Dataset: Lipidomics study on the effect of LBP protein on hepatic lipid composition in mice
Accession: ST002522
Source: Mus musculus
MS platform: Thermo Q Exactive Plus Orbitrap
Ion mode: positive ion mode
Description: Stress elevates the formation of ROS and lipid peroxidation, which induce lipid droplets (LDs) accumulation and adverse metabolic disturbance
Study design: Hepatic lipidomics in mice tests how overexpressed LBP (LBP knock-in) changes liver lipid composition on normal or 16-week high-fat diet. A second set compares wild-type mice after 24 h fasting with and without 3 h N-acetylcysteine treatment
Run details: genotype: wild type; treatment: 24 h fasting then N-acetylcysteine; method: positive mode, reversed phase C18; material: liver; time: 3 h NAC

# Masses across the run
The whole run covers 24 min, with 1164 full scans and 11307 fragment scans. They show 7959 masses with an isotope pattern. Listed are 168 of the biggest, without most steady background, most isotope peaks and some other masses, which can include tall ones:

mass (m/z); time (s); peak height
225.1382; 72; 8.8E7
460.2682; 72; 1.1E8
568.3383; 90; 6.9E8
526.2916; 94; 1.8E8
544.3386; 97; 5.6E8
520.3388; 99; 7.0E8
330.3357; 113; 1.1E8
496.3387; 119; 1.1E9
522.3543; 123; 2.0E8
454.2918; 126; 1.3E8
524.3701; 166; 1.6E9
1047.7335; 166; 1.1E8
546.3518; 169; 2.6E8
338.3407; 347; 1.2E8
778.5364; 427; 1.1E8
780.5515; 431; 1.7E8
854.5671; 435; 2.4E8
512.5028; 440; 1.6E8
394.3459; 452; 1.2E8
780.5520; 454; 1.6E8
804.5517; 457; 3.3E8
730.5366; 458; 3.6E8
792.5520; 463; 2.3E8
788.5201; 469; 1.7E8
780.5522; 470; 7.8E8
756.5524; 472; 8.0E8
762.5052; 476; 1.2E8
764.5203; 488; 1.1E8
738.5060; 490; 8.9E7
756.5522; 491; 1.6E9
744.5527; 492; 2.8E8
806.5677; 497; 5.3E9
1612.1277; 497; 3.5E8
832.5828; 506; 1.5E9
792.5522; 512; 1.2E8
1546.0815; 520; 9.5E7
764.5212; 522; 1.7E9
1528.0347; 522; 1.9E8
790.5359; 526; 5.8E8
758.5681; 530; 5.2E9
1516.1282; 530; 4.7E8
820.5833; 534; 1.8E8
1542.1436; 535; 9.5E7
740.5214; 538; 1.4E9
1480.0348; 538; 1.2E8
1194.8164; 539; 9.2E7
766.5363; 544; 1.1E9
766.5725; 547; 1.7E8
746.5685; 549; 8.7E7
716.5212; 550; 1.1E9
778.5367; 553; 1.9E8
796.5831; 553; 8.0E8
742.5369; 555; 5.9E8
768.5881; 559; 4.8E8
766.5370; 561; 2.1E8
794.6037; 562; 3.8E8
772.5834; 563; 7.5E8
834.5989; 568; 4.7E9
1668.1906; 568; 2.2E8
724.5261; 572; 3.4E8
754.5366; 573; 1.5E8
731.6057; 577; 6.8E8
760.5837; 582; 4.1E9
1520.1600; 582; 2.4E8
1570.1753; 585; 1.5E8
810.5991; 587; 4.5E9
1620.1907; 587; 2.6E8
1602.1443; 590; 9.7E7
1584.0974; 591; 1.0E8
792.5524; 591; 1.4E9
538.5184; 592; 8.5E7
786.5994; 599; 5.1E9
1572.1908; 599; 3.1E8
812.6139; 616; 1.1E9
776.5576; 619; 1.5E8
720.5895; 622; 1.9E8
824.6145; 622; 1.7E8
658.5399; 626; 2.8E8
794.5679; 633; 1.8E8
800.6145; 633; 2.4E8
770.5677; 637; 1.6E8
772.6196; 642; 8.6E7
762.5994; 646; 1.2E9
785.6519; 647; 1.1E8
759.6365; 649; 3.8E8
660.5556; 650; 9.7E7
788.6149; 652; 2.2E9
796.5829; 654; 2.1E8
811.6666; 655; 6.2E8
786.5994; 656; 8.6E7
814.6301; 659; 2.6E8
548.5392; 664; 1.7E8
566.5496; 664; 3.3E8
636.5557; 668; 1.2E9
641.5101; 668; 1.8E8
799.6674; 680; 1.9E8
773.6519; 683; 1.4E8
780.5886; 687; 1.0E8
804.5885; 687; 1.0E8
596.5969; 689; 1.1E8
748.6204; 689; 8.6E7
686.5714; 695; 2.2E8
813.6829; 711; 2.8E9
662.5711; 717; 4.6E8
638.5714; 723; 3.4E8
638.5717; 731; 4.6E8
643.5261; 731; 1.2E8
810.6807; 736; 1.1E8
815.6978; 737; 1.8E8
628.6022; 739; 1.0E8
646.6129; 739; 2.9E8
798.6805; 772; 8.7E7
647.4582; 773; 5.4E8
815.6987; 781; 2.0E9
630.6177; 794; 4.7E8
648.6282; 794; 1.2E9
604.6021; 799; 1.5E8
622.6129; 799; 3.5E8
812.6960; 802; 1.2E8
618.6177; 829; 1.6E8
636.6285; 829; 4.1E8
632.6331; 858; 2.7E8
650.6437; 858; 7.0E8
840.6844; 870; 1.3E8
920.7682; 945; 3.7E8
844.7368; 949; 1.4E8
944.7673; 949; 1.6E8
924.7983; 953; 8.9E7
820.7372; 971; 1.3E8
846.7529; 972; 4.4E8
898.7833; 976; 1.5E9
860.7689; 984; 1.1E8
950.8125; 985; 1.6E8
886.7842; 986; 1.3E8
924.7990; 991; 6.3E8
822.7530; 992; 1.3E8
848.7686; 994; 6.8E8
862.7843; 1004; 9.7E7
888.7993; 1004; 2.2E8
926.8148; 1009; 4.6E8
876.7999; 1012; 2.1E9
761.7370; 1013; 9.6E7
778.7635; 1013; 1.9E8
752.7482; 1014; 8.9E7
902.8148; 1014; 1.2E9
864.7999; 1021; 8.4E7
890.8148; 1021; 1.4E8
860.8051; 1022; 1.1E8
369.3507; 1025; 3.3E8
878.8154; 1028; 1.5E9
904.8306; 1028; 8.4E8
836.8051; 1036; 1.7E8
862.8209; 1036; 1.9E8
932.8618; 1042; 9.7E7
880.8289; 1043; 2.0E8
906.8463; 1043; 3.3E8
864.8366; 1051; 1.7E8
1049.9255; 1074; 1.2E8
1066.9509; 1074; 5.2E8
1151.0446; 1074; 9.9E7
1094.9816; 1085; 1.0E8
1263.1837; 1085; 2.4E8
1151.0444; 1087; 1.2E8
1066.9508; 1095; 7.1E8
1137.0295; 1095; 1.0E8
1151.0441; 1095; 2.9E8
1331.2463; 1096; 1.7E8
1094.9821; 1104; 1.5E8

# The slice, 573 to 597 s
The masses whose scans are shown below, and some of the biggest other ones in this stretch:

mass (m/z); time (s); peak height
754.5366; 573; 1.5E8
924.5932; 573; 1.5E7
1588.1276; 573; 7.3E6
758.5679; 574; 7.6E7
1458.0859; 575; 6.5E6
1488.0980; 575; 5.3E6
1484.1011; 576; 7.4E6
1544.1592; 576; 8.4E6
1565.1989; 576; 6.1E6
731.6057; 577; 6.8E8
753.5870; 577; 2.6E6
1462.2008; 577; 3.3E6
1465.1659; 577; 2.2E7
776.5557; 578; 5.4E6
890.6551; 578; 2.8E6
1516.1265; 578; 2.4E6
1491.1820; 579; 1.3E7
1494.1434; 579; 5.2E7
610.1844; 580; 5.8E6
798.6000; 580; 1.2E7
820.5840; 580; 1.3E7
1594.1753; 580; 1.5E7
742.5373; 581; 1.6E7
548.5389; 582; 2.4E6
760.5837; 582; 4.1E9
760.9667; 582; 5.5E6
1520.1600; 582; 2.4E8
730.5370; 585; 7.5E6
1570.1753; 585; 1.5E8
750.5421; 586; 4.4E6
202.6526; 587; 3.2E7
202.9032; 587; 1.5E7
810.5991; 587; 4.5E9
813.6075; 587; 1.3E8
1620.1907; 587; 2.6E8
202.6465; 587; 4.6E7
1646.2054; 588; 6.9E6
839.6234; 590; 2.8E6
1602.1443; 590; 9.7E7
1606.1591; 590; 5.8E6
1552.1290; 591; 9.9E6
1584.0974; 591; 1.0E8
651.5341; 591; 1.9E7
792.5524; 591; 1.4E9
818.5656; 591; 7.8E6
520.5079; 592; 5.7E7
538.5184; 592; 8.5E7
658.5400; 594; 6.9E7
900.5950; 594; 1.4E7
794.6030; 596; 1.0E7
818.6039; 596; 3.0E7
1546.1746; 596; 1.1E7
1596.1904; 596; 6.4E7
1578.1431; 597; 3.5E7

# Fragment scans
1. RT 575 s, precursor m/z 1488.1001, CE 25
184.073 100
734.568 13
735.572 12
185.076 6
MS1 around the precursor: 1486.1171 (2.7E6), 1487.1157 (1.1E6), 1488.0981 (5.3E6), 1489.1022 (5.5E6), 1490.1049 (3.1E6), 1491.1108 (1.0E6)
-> Tentatively CCCCCCC=CCCCCCCCC(=O)OCC(COP(=O)(O)OCCN(C)C)OC(=O)CCCCCCCCC=CCCCCCCC or a related isomer (C41H78NO8P, [2M+H]+). Confidence 0.52. Likely class: Glycerophospholipids. This ion alone may not settle the call.

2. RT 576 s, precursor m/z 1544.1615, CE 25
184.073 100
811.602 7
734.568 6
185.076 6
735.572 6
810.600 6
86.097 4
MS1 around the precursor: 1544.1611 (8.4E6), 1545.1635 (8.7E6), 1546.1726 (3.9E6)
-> Best ion formula, uncertain: C86H165N2O16P2+.

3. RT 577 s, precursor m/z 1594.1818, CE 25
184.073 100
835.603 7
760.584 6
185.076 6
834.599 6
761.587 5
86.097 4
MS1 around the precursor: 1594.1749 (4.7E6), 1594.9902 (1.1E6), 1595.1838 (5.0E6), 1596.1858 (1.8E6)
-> Best ion formula, uncertain: C88H168N2NaO16P2+. This ion alone may not settle the call. Confidence 0.51.

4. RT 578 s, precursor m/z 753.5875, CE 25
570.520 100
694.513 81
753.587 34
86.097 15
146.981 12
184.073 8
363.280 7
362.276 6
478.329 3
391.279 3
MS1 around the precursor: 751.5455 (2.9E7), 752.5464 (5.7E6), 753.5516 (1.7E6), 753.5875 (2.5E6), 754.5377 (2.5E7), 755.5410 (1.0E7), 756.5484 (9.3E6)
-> Lipid SM 36:1;O2 (C41H83N2O6P, [M+Na]+); chains and positions are not fixed. Confidence 0.97.

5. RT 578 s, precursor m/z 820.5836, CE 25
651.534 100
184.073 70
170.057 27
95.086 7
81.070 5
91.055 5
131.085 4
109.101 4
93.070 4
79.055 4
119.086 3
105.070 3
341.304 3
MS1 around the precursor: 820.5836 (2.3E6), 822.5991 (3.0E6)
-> Composition C47H83NO8P+; not identified further. Confidence 1.00.

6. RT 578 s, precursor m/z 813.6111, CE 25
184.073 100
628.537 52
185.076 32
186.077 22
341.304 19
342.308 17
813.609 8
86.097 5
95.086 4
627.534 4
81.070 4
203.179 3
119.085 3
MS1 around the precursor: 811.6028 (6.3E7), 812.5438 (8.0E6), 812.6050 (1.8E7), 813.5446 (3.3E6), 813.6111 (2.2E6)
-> Best ion formula, uncertain: C45H86N2O8P+. The spectrum may be mixed.

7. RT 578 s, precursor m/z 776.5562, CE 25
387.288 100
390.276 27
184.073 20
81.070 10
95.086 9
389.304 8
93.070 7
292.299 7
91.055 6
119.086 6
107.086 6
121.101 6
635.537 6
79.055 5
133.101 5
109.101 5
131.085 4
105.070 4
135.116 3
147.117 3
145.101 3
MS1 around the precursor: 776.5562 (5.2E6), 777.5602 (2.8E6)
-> Composition C45H79NO7P+; not identified further.

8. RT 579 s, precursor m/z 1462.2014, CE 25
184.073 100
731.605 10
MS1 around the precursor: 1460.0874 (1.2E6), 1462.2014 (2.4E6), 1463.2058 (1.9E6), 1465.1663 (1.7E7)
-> Lipid SM 36:1;O2 (C41H83N2O6P, [2M+H]+); chains and positions are not fixed. This ion alone may not settle the call. Confidence 0.92.

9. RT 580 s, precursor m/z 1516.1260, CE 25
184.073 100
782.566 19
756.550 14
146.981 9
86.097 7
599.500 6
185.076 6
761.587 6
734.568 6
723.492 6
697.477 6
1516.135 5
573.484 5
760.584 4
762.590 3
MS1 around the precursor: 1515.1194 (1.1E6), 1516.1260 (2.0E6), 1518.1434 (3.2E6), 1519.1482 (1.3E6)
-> Lipid PC 34:2 (C42H80NO8P, [2M+H]+); chains and positions are not fixed. This ion alone may not settle the call. Confidence 0.92.

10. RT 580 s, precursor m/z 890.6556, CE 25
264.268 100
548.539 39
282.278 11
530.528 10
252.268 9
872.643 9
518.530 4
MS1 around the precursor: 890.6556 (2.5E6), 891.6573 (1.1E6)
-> C48H92NO13+; most likely C48H91NO13 as [M+H]+. No structure assigned. Confidence 0.99.

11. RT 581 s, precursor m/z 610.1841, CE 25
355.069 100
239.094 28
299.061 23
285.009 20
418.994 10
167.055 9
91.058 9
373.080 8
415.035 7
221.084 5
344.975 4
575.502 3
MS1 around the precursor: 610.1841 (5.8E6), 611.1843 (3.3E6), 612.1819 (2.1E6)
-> Reads as siloxane background ion. Confidence 0.95.

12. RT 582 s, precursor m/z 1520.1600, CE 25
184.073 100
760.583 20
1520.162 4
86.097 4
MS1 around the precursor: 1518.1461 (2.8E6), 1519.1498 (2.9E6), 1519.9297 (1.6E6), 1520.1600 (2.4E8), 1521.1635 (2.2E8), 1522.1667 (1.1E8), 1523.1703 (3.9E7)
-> Probably PC 34:1, C42H82NO8P, as [2M+H]+. This ion alone may not settle the call. Confidence 0.87.

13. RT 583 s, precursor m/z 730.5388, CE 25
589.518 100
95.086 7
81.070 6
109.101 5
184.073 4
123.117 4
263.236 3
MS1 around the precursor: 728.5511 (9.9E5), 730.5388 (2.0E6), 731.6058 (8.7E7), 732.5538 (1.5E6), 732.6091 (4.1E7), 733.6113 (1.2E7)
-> Fragments are those of a phosphatidylethanolamine. Mass fits PE 35:2, C40H76NO8P, as [M+H]+.

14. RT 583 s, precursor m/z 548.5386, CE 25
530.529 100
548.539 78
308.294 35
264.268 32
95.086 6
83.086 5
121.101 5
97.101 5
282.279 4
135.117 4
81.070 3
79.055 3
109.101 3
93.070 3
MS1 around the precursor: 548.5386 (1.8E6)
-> Composition C36H70NO2+; not identified further. Confidence 1.00.

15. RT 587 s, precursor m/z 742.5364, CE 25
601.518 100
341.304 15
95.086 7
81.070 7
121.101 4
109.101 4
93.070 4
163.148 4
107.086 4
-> Fragments are those of a phosphatidylethanolamine. Mass fits PE 36:3, C41H76NO8P, as [M+H]+.

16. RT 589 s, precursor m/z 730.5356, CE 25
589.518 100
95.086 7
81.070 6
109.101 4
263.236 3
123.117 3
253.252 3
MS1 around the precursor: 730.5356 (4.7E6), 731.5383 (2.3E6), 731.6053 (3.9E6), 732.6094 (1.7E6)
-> [M+H]+ of PE 35:2, C40H76NO8P (rule-based lipid annotation).

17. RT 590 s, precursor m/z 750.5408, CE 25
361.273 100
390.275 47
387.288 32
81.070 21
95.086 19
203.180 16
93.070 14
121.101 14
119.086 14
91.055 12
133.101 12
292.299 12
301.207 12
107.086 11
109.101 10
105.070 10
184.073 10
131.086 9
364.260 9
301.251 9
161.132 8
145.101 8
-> Composition C43H77NO7P+; not identified further. Confidence 1.00.

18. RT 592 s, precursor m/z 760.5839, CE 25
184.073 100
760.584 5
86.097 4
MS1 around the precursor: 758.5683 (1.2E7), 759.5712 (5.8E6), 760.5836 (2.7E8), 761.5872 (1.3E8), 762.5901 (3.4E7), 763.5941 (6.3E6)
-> Elutes with scan 12, and the two masses fit one molecule, C42H82NO8P, as [2M+H]+ there and [M+H]+ here. The ion is then C42H83NO8P+.

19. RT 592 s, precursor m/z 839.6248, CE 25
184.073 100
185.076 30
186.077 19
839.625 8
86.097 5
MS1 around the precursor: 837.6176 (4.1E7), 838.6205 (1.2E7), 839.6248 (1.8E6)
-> Best ion formula, uncertain: C47H88N2O8P+. This ion alone may not settle the call. Confidence 0.80.

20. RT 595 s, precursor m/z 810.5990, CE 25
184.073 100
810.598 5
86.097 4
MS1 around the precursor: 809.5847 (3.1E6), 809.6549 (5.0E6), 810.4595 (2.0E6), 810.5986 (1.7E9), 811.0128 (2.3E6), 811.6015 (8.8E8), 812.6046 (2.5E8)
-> C46H85NO8P+; most likely C46H84NO8P as [M+H]+. No structure assigned. Confidence 1.00.

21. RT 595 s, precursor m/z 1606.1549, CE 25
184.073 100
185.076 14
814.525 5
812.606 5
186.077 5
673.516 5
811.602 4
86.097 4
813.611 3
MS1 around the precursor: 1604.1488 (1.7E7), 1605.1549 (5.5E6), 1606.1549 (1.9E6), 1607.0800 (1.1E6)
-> A weak lead: PC O-38:6, C46H82NO7P, [2M+Na]+. This ion alone may not settle the call. Confidence 0.59.

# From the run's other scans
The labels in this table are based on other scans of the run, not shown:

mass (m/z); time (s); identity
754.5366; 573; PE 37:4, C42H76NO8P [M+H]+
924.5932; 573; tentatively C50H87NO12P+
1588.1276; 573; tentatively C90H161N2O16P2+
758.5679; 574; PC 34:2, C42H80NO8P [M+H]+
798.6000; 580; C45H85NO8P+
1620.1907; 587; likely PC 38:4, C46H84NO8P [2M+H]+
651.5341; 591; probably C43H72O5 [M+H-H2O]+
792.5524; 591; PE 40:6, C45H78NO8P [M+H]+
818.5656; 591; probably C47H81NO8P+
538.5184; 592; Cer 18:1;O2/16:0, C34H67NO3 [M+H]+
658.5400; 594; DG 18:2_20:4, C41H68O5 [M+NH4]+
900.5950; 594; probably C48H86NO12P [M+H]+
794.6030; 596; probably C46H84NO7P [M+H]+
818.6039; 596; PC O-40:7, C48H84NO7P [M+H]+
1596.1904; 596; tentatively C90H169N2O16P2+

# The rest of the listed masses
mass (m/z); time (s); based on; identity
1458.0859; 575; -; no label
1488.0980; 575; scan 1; tentatively CCCCCCC=CCCCCCCCC(=O)OCC(COP(=O)(O)OCCN(C)C)OC(=O)CCCCCCCCC=CCCCCCCC or an isomer, C41H78NO8P [2M+H]+
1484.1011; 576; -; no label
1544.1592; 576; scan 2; tentatively C86H165N2O16P2+
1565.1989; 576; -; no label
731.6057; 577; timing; probably [M+H]+ of the molecule that gives 753.5870 (SM 36:1;O2)
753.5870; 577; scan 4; SM 36:1;O2, C41H83N2O6P [M+Na]+
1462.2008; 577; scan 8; likely SM 36:1;O2, C41H83N2O6P [2M+H]+
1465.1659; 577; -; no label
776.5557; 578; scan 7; probably C45H79NO7P+
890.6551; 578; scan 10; probably C48H91NO13 [M+H]+
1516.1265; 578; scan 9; likely PC 34:2, C42H80NO8P [2M+H]+
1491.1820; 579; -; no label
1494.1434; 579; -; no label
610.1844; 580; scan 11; probably a siloxane background ion
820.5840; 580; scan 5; C47H83NO8P+
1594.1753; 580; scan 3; tentatively C88H168N2NaO16P2+
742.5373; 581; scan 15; PE 36:3, C41H76NO8P [M+H]+
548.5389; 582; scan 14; C36H70NO2+
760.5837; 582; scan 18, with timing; probably [M+H]+ of the molecule that gives 1520.1600 (likely PC 34:1)
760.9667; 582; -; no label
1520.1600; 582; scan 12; likely PC 34:1, C42H82NO8P [2M+H]+
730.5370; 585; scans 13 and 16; PE 35:2, C40H76NO8P [M+H]+
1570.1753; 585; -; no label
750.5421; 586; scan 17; C43H77NO7P+
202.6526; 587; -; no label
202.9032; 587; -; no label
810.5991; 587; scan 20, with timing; probably [M+H]+ of the molecule that gives 1620.1907 (likely PC 38:4)
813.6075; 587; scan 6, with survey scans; probably an isotope peak of 810.5991, and not the ion that its scan alone suggests
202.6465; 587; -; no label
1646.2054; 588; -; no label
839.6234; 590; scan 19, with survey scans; probably an isotope peak of 836.6138, and not the ion that its scan alone suggests
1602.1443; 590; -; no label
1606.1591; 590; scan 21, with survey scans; probably an isotope peak of 1602.1443, and not the ion that its scan alone suggests
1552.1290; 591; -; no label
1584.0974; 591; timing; probably [2M+H]+ of the molecule that gives 792.5524 (PE 40:6)
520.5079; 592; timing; probably [M+H-H2O]+ of the molecule that gives 538.5184 (Cer 18:1;O2/16:0)
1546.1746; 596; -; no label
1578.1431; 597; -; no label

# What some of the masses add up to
- At 577 s, 2 masses probably come from one molecule, SM 36:1;O2 (C41H83N2O6P): 753.5870 [M+Na]+ and 731.6057 [M+H]+.
- At 582 s, 2 masses probably come from one molecule, likely PC 34:1 (C42H82NO8P): 1520.1600 [2M+H]+ and 760.5837 [M+H]+.
- At 587 s, 2 masses probably come from one molecule, likely PC 38:4 (C46H84NO8P): 1620.1907 [2M+H]+ and 810.5991 [M+H]+.
- At 591 s, 2 masses probably come from one molecule, PE 40:6 (C45H78NO8P): 792.5524 [M+H]+ and 1584.0974 [2M+H]+.
- At 592 s, 2 masses probably come from one molecule, Cer 18:1;O2/16:0 (C34H67NO3): 538.5184 [M+H]+ and 520.5079 [M+H-H2O]+.